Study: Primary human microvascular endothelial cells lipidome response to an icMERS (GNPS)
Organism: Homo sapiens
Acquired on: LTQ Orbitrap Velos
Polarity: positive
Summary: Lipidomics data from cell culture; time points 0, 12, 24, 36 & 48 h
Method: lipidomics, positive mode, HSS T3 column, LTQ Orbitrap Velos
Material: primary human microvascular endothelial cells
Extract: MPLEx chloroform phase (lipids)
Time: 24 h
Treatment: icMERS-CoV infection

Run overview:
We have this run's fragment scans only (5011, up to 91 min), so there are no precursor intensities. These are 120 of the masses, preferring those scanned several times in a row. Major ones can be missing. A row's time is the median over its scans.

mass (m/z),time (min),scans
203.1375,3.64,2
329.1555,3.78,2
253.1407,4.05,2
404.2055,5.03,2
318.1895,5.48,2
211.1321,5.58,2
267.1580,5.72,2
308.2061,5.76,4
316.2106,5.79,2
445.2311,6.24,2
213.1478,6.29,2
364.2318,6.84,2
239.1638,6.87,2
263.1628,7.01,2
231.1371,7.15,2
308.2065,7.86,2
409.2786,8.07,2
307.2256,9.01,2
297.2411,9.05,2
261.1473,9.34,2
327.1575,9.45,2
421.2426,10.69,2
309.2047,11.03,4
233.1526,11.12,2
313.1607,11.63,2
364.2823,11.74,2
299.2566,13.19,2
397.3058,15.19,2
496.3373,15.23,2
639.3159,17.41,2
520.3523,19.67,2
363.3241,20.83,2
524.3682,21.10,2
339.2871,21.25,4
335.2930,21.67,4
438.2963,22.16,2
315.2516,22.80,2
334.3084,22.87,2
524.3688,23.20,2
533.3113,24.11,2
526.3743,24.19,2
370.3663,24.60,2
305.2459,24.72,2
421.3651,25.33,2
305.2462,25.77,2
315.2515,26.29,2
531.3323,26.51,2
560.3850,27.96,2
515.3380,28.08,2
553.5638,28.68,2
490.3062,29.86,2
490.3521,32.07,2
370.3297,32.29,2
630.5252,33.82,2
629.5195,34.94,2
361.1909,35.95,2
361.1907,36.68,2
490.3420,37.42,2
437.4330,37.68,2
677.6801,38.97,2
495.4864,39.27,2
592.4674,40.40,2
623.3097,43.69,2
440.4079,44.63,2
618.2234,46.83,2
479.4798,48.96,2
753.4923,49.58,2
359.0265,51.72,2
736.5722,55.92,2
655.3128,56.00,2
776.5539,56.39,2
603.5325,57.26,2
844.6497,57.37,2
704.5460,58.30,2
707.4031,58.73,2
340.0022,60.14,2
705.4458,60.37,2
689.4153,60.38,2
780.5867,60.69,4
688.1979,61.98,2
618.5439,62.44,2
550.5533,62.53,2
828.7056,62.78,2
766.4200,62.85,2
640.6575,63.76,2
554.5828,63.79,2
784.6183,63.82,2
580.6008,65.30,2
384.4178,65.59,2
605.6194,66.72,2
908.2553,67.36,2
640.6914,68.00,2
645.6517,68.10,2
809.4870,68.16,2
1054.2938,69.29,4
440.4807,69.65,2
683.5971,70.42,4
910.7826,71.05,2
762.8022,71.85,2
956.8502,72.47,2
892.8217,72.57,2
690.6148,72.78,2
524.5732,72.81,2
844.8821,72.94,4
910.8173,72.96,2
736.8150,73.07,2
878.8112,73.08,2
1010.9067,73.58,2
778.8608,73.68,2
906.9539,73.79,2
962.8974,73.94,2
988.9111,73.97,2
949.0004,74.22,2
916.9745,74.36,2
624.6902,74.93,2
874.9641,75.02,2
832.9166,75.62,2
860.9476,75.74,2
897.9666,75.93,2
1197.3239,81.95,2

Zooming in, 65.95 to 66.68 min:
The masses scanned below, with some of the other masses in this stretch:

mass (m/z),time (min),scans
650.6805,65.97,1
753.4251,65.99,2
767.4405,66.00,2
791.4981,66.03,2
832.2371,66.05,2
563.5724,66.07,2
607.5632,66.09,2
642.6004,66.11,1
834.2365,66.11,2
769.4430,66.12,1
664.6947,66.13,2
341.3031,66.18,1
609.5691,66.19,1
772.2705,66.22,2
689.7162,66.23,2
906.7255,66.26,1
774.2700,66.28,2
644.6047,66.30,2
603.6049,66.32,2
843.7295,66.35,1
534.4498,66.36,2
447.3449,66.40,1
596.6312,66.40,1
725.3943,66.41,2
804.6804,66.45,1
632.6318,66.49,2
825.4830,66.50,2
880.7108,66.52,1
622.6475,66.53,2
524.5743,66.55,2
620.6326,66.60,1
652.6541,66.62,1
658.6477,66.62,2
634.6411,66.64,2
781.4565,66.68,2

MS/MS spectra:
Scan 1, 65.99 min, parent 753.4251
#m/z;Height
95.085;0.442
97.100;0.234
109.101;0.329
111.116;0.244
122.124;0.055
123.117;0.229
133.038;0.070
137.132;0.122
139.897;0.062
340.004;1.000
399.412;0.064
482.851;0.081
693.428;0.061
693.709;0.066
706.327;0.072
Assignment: By mass alone: 137.132 C10H17+, 123.117 C9H15+, 111.116 C8H15+, 109.101 C8H13+, 97.100 C7H13+, 95.085 C7H11+.

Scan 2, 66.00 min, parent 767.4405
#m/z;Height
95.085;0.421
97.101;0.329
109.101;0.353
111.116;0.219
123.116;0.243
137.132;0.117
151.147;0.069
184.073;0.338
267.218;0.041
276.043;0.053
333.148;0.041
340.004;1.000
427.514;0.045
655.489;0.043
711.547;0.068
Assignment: By mass alone: 137.132 C10H17+, 123.116 C9H15+, 111.116 C8H15+, 109.101 C8H13+, 97.101 C7H13+, 95.085 C7H11+.

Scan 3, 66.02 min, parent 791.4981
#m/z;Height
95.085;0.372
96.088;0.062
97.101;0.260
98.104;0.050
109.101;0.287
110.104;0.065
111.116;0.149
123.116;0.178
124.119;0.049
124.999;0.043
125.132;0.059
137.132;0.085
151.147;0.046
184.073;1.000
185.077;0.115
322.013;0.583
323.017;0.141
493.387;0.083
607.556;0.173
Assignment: By mass alone: 137.132 C10H17+, 125.132 C9H17+, 123.116 C9H15+, 111.116 C8H15+, 109.101 C8H13+, 97.101 C7H13+, 95.085 C7H11+.

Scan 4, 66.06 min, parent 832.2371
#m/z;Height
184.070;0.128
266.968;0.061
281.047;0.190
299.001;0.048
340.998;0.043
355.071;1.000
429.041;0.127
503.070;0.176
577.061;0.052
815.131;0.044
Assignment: Reads as siloxane background ion. This scan alone may not settle the call. Estimated probability 0.93.

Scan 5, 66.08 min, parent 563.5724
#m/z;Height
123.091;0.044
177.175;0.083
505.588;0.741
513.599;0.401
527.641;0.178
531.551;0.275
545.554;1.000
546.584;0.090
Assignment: Composition C38H75O2+; not identified further. This scan alone may not settle the call.

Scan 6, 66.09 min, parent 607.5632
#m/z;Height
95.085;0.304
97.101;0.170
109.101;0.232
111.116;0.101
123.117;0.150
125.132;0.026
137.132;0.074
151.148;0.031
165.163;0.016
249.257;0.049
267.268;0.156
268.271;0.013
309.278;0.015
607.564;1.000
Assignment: Composition C39H75O4+; not identified further. Estimated probability 1.00.
Assigned peaks: 95.085: C7H11+; 97.101: C7H13+; 109.101: C8H13+; 111.116: C8H15+; 123.117: C9H15+; 125.132: C9H17+; 137.132: C10H17+; 151.148: C11H19+; 165.163: C12H21+; 249.257: C18H33+; 267.268: C18H35O+; 309.278: C20H37O2+; 607.564: precursor

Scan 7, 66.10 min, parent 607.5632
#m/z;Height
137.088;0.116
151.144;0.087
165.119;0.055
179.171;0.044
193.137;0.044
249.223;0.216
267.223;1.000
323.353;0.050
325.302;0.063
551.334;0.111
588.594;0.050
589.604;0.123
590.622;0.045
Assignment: Composition C39H75O4+; not identified further. This scan alone may not settle the call.

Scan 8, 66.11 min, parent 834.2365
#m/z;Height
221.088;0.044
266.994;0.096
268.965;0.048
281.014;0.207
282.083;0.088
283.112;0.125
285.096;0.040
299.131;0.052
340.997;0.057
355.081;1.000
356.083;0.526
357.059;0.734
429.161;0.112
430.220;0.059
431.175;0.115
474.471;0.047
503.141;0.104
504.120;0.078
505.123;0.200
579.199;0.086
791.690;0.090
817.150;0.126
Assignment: Reads as siloxane background ion. This scan alone may not settle the call. Estimated probability 0.93.

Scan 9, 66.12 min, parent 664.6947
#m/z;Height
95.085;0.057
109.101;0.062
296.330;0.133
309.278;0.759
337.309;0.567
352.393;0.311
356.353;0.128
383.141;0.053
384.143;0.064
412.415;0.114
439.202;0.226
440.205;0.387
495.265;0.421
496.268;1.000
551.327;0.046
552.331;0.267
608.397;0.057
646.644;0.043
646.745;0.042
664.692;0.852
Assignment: By mass alone: 109.101 C8H13+, 95.085 C7H11+.

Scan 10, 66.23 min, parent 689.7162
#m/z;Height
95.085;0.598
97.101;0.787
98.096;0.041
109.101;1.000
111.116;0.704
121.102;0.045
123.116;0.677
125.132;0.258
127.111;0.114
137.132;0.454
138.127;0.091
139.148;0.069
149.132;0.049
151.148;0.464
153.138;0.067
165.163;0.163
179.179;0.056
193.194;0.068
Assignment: By mass alone: 165.163 C12H21+, 153.138 C9H17N2+, 151.148 C11H19+, 139.148 C10H19+, 138.127 C9H16N+, 137.132 C10H17+, 127.111 C8H15O+, 125.132 C9H17+, 123.116 C9H15+, 111.116 C8H15+, 109.101 C8H13+, 97.101 C7H13+, 95.085 C7H11+. Formula candidates: C47H93O2+, score 0.48.

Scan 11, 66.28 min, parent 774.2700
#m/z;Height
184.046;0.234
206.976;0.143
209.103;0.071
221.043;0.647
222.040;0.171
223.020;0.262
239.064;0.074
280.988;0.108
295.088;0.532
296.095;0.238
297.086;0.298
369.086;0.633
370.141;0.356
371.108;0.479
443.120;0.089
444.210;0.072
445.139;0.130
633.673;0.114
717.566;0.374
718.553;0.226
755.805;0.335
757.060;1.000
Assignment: Reads as siloxane background ion. This scan alone may not settle the call. Estimated probability 0.93.

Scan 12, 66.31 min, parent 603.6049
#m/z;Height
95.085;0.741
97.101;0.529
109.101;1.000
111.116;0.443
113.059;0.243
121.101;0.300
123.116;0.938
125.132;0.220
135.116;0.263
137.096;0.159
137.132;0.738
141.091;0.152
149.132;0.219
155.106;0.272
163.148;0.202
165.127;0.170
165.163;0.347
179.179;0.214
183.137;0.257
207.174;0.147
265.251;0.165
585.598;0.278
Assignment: Ion formula probably C41H79O2+. Another ion of the same compound would help confirm this. Estimated probability 0.58.
Assigned peaks: 95.085: C7H11+; 97.101: C7H13+; 109.101: C8H13+; 111.116: C8H15+; 113.059: C6H9O2+; 121.101: C9H13+; 123.116: C9H15+; 125.132: C9H17+; 135.116: C10H15+; 137.096: C9H13O+; 137.132: C10H17+; 141.091: C8H13O2+; 149.132: C11H17+; 155.106: C9H15O2+; 163.148: C12H19+; 165.127: C11H17O+; 165.163: C12H21+; 179.179: C13H23+; 183.137: C11H19O2+; 207.174: C14H23O+; 265.251: C18H33O+

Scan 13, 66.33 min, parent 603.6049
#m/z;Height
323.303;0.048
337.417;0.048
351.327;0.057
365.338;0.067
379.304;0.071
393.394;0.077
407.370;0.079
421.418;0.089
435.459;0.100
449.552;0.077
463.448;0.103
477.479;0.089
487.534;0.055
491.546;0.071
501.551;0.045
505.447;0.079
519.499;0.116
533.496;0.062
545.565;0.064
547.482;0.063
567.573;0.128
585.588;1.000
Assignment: Ion formula probably C41H79O2+. Another ion of the same compound would help confirm this.

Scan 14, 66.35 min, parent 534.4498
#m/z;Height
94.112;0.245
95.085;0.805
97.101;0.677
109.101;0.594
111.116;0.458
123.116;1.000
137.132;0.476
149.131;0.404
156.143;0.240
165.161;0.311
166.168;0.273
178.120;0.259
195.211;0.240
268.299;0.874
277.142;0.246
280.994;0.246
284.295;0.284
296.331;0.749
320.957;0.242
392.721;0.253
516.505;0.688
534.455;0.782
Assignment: Ion formula probably C33H60NO4+. Estimated probability 0.86.
Assigned peaks: 95.085: C7H11+; 97.101: C7H13+; 109.101: C8H13+; 111.116: C8H15+; 123.116: C9H15+; 137.132: C10H17+; 149.131: C11H17+; 268.299: C18H38N+; 277.142: C16H21O4+; 296.331: C20H42N+; 534.455: precursor

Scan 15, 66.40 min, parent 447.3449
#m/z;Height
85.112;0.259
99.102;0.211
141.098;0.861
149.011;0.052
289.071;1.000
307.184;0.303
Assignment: Ion formula probably C28H47O4+. Some main peaks are unassigned, so the spectrum may be mixed.

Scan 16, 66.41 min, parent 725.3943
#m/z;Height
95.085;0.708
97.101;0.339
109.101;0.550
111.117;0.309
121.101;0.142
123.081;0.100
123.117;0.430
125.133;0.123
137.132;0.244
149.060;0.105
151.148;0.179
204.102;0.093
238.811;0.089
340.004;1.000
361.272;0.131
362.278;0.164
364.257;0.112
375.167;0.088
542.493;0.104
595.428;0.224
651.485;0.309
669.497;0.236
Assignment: By mass alone: 151.148 C11H19+, 137.132 C10H17+, 125.133 C9H17+, 123.117 C9H15+, 121.101 C9H13+, 111.117 C8H15+, 109.101 C8H13+, 97.101 C7H13+, 95.085 C7H11+.

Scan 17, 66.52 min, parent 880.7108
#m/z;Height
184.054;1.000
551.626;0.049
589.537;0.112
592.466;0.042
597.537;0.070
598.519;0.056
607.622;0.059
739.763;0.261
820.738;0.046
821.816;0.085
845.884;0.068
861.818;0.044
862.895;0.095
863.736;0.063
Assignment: Ion formula probably C52H99NO7P+. This scan alone may not settle the call.

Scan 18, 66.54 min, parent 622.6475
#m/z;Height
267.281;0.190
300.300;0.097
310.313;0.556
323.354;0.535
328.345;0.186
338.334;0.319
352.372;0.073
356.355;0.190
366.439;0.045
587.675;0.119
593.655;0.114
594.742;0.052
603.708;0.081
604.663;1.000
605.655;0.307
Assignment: Composition C41H84NO2+; not identified further. This scan alone may not settle the call.

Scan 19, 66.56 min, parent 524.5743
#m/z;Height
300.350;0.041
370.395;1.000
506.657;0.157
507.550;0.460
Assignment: Composition C35H74NO+; not identified further. This scan alone may not settle the call.

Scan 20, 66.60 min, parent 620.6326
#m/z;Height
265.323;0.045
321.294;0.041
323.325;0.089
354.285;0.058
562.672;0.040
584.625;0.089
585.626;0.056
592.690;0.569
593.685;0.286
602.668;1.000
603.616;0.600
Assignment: Reads as inorganic or metal-containing ion. Estimated probability 0.65.

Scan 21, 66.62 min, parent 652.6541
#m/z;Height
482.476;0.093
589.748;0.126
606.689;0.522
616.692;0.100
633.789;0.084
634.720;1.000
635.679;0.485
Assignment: Reads as inorganic or metal-containing ion. Estimated probability 0.80.

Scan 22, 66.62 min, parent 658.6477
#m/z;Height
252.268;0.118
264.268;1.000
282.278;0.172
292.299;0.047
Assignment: ceramide; Cer 18:1;O2/26:1; C44H85NO3; [M+H-H2O]+.
Assigned peaks: 252.268: C17H34N+; 264.268: C18H34N+; 282.278: C18H36NO+; 292.299: C20H38N+

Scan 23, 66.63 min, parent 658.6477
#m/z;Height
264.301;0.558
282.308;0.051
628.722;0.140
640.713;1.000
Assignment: Composition C44H84NO2+; not identified further. This scan alone may not settle the call. Some main peaks are unassigned, so the spectrum may be mixed.

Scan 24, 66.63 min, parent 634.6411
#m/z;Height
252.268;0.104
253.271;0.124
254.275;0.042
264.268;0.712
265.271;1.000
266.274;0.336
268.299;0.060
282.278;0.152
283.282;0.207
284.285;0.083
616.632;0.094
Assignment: Reads as inorganic or metal-containing ion. This scan alone may not settle the call. Estimated probability 0.69.

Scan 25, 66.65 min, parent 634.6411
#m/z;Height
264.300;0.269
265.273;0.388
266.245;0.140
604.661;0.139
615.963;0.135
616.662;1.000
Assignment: Reads as inorganic or metal-containing ion. This scan alone may not settle the call. Estimated probability 0.71.

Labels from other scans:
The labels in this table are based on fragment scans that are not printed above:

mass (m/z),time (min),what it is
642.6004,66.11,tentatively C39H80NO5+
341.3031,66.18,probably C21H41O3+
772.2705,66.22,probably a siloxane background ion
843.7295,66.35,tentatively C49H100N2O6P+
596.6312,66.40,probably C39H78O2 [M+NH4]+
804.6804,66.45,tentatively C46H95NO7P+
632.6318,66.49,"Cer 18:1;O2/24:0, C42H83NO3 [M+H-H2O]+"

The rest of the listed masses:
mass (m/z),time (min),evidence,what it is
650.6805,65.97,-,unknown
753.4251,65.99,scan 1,unknown
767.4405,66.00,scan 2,unknown
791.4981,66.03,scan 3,unknown
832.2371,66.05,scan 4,probably a siloxane background ion
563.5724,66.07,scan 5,probably C38H75O2+
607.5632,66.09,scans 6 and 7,C39H75O4+
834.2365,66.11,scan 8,probably a siloxane background ion
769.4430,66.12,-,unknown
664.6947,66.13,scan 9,unknown
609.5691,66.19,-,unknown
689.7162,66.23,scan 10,unknown
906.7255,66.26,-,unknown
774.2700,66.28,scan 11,probably a siloxane background ion
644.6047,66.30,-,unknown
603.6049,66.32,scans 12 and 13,tentatively C41H79O2+
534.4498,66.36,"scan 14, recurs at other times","tentatively C33H60NO4+ (perhaps background, or a peak's tail)"
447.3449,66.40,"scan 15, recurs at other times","tentatively C28H47O4+ (the spectrum may be mixed) (perhaps background, or a peak's tail)"
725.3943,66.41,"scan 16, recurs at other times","unknown (perhaps background, or a peak's tail)"
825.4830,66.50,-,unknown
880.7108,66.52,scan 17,tentatively C52H99NO7P+
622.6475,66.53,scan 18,probably C41H84NO2+
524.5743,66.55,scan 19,probably C35H74NO+
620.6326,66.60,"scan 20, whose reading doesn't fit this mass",unknown
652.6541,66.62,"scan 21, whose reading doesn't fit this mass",unknown
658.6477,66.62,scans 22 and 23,"Cer 18:1;O2/26:1, C44H85NO3 [M+H-H2O]+"
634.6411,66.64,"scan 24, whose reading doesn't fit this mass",unknown
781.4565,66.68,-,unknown